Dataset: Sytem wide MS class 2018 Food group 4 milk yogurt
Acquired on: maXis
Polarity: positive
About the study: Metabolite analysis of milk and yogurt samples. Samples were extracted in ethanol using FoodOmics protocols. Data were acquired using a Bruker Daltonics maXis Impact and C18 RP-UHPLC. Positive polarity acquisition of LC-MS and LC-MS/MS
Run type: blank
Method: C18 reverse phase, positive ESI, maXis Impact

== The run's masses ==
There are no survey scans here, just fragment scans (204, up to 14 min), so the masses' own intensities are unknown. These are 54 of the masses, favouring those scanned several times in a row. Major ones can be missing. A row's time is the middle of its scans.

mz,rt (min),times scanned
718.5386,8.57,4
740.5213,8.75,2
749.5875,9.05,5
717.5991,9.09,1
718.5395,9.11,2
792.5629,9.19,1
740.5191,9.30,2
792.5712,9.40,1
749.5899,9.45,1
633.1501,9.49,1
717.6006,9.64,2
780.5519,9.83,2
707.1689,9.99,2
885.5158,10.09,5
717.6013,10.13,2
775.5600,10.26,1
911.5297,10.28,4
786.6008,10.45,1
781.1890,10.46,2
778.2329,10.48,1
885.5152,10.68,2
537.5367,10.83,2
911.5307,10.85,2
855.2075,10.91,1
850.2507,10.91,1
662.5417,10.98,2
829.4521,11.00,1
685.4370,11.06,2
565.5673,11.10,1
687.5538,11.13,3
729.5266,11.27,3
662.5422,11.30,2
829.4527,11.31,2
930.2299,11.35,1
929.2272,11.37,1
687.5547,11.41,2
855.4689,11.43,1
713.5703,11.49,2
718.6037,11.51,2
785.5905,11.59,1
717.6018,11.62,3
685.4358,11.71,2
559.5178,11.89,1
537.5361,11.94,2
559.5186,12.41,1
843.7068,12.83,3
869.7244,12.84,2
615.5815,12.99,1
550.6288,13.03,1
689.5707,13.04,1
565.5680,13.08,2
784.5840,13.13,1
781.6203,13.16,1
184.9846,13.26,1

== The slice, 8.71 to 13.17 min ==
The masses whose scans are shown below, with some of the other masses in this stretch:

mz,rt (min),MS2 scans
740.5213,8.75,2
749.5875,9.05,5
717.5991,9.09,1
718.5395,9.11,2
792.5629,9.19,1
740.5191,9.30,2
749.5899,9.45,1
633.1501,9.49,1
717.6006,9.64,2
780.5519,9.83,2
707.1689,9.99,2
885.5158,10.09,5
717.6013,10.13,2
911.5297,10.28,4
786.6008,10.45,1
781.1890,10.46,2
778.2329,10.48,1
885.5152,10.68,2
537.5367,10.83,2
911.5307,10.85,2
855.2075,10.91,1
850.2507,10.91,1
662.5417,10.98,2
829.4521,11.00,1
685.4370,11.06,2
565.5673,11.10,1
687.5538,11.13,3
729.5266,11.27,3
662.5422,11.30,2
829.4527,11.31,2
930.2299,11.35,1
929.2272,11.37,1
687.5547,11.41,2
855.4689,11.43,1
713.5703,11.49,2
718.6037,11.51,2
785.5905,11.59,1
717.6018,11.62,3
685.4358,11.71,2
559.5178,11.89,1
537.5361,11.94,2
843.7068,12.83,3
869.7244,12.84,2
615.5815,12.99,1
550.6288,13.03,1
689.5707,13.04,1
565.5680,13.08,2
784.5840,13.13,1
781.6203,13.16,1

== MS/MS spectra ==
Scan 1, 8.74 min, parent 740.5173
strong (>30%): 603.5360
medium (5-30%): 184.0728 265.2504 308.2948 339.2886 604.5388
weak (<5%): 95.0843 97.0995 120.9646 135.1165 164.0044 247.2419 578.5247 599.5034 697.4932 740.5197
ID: Tentatively the lipid PE 34:1 (C39H76NO8P, [M+Na]+). This ion alone may not settle the call.
Assigned peaks:
740.5197 = precursor
308.2948 = C20H38NO+
265.2504 = C16H34NaO+
247.2419 = C18H31+

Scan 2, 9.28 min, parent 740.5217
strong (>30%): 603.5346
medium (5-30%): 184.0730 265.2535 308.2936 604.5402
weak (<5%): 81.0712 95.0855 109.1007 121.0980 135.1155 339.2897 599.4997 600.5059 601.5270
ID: Best ion formula, uncertain: C41H75NO8P+. This scan alone may not settle the call.
Assigned peaks:
603.5346 = C39H71O4+
308.2936 = C20H38NO+
265.2535 = C18H33O+
184.0730 = C5H15NO4P+

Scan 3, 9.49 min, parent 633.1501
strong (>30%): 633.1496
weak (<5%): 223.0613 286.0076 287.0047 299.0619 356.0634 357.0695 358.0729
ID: Likely siloxane background ion. This scan alone may not settle the call.

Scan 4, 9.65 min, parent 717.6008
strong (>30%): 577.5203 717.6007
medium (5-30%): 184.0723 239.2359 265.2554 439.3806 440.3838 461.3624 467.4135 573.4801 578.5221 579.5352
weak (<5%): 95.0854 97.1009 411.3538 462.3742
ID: Small ions: 97.1009 C7H13+, 95.0854 C7H11+.

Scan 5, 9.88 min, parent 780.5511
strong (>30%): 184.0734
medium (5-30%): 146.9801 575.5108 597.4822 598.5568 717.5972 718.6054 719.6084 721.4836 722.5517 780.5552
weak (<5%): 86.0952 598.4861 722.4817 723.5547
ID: Likely formula C44H78NO8P ([M+H]+, ion C44H79NO8P+). Likely class: Glycerophospholipids.
Assigned peaks:
780.5552 = precursor
722.5517 = C42H77NO6P+
721.4836 = C41H70O8P+
598.5568 = C40H72NO2+
184.0734 = C5H15NO4P+

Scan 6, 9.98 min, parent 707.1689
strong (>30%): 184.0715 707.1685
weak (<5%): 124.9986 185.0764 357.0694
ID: Likely siloxane background ion. This scan alone may not settle the call.

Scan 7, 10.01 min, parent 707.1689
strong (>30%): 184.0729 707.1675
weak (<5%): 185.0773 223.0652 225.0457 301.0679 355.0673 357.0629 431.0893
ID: Likely siloxane background ion. This scan alone may not settle the call.

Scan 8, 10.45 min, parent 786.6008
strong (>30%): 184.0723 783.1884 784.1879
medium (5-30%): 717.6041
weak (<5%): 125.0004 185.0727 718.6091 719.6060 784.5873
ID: PC 36:2, C44H84NO8P, [M+H]+; phosphatidylcholine by its class-specific fragments.

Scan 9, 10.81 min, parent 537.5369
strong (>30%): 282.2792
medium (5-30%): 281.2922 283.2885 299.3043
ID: Tentatively N-[2-(hexadecanoylamino)ethyl]hexadecanamide, CCCCCCCCCCCCCCCC(=O)NCCNC(=O)CCCCCCCCCCCCCCC or a related isomer (C34H68N2O2, [M+H]+). Likely class: Fatty Acyls.
Assigned peaks:
282.2792 = C18H36NO+

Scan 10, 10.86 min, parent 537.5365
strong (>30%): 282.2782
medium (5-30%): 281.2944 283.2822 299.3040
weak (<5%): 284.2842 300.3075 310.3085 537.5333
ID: Tentatively N-[2-(hexadecanoylamino)ethyl]hexadecanamide, CCCCCCCCCCCCCCCC(=O)NCCNC(=O)CCCCCCCCCCCCCCC or a related isomer (C34H68N2O2, [M+H]+). Likely class: Fatty Acyls.
Assigned peaks:
537.5333 = precursor
282.2782 = C18H36NO+
281.2944 = C18H37N2+

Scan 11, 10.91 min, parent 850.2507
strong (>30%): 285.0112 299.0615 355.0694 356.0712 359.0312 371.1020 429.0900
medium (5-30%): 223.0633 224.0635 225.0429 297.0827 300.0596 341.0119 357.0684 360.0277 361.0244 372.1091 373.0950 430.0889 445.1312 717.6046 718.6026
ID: Likely siloxane background ion.

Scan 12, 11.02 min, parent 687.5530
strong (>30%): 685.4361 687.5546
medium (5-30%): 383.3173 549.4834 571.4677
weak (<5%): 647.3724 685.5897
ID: The ion is C41H76NaO6+.

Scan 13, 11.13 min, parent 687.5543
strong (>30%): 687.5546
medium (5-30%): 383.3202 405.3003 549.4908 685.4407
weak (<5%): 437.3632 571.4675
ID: The ion is C41H76NaO6+.

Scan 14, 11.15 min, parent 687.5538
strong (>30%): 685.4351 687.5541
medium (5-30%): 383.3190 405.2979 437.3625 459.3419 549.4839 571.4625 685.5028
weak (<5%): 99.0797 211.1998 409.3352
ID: The ion is C41H76NaO6+.

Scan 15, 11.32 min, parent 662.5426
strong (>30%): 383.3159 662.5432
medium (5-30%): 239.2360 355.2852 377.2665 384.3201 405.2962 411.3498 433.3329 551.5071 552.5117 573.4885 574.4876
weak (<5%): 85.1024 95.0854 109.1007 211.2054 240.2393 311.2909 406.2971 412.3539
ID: Small ions: 109.1007 C8H13+, 95.0854 C7H11+.

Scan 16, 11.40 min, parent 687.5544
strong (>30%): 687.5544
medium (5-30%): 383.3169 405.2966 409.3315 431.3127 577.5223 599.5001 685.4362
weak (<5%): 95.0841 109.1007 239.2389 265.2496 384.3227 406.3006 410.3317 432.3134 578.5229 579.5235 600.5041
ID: The ion is C41H76NaO6+. Likely class: Glycerolipids.
Assigned peaks:
687.5544 = precursor
599.5001 = C37H68NaO4+
431.3127 = C25H44NaO4+
409.3315 = C25H45O4+
405.2966 = C23H42NaO4+
383.3169 = C23H43O4+
265.2496 = C16H34NaO+
109.1007 = C8H13+

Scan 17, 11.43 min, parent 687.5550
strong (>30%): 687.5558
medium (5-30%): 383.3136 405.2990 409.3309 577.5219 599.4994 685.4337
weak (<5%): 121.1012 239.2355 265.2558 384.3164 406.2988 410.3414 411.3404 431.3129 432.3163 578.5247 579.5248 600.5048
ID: Likely formula C41H76O6 ([M+Na]+, ion C41H76NaO6+). Likely class: Glycerolipids.
Assigned peaks:
687.5558 = precursor
599.4994 = C37H68NaO4+
577.5219 = C37H69O4+
431.3129 = C25H44NaO4+
383.3136 = C21H44NaO4+
121.1012 = C9H13+

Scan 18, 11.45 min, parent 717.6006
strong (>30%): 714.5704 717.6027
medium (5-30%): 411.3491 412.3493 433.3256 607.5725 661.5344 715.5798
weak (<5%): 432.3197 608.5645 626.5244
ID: The ion is C43H82NaO6+.

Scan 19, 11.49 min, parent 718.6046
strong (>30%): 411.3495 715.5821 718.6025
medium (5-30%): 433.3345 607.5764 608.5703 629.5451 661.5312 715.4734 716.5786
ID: Best ion formula, uncertain: C43H82NaO6+. The selected precursor is its M+1 isotope peak.

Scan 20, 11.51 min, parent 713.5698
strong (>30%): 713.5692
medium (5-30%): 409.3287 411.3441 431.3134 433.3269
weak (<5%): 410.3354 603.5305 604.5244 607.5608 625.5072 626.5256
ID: Likely formula C43H78O6 ([M+Na]+, ion C43H78NaO6+). Likely class: Glycerolipids. This scan alone may not settle the call.
Assigned peaks:
713.5692 = precursor
604.5244 = C42H68O2+•
603.5305 = C37H72NaO4+
433.3269 = C25H46NaO4+
431.3134 = C25H44NaO4+
411.3441 = C23H48NaO4+
409.3287 = C23H46NaO4+

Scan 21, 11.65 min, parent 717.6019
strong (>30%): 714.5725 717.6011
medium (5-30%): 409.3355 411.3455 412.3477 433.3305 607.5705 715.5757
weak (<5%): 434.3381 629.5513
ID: The ion is C43H82NaO6+.

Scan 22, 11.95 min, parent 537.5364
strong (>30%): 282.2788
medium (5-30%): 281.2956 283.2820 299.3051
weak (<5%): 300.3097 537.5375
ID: Tentatively N-[2-(hexadecanoylamino)ethyl]hexadecanamide, CCCCCCCCCCCCCCCC(=O)NCCNC(=O)CCCCCCCCCCCCCCC or a related isomer (C34H68N2O2, [M+H]+). Likely class: Fatty Acyls.
Assigned peaks:
537.5375 = precursor
299.3051 = C18H39N2O+
282.2788 = C18H36NO+
281.2956 = C18H37N2+

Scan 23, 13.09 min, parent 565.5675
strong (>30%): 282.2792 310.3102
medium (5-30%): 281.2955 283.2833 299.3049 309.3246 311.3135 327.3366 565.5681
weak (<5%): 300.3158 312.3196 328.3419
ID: Likely formula C36H72N2O2 ([M+H]+, ion C36H73N2O2+). Likely class: Fatty Acyls.
Assigned peaks:
565.5681 = precursor
327.3366 = C20H43N2O+
310.3102 = C20H40NO+
299.3049 = C18H39N2O+
282.2792 = C18H36NO+
281.2955 = C18H37N2+
Possible structures for C36H72N2O2 [M+H]+ (probability):
0.59 N-[2-(hexadecanoylamino)ethyl]octadecanamide, CCCCCCCCCCCCCCCCCC(=O)NCCNC(=O)CCCCCCCCCCCCCCC
0.41 other

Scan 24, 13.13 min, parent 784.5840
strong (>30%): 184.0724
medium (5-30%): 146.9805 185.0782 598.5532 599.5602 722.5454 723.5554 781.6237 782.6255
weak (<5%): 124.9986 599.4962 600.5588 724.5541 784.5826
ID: Likely formula C44H82NO8P ([M+H]+, ion C44H83NO8P+). Likely class: Glycerophospholipids.
Assigned peaks:
784.5826 = precursor
723.5554 = C42H78NO6P+•
722.5454 = C42H77NO6P+
599.5602 = C37H75O5+
184.0724 = C5H15NO4P+

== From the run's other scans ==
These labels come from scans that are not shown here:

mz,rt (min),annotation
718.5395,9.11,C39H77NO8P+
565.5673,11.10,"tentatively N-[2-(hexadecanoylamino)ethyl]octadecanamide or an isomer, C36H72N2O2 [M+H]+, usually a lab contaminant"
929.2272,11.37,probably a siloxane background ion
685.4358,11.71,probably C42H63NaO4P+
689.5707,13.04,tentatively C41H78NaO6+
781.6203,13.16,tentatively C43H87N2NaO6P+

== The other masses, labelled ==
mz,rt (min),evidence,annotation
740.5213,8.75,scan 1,"tentatively PE 34:1, C39H76NO8P [M+Na]+"
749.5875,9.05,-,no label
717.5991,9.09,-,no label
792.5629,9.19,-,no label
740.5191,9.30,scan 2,tentatively C41H75NO8P+
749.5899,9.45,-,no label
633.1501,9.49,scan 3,probably a siloxane background ion
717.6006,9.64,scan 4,no label
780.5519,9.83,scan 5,probably C44H78NO8P [M+H]+
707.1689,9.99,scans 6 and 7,probably a siloxane background ion
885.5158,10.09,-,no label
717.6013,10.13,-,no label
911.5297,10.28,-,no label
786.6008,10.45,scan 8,"PC 36:2, C44H84NO8P [M+H]+"
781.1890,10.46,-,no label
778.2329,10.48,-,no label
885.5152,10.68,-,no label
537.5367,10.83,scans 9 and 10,"tentatively N-[2-(hexadecanoylamino)ethyl]hexadecanamide or an isomer, C34H68N2O2 [M+H]+, usually a lab contaminant"
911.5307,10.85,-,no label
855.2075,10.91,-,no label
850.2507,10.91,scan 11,probably a siloxane background ion
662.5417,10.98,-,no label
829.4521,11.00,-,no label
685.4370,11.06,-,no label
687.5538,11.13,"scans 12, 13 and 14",probably C41H76NaO6+
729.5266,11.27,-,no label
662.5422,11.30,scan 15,no label
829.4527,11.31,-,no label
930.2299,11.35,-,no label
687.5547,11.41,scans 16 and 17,probably C41H76O6 [M+Na]+
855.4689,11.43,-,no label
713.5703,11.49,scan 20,probably C43H78O6 [M+Na]+
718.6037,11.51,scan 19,perhaps an isotope peak of C43H82NaO6+
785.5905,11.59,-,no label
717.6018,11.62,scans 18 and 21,probably C43H82NaO6+
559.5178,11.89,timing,"probably [M+Na]+ of the molecule that gives 537.5361 (tentatively N-[2-(hexadecanoylamino)ethyl]hexadecanamide or an isomer), usually a lab contaminant"
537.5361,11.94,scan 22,"tentatively N-[2-(hexadecanoylamino)ethyl]hexadecanamide or an isomer, C34H68N2O2 [M+H]+, usually a lab contaminant"
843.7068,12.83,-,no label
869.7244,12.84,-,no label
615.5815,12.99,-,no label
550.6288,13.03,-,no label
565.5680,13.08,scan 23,probably C36H72N2O2 [M+H]+
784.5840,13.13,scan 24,probably C44H82NO8P [M+H]+

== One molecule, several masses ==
- At 11.94 min, 2 masses probably come from one molecule, tentatively N-[2-(hexadecanoylamino)ethyl]hexadecanamide or an isomer (C34H68N2O2), usually a lab contaminant: 537.5361 [M+H]+ and 559.5178 [M+Na]+.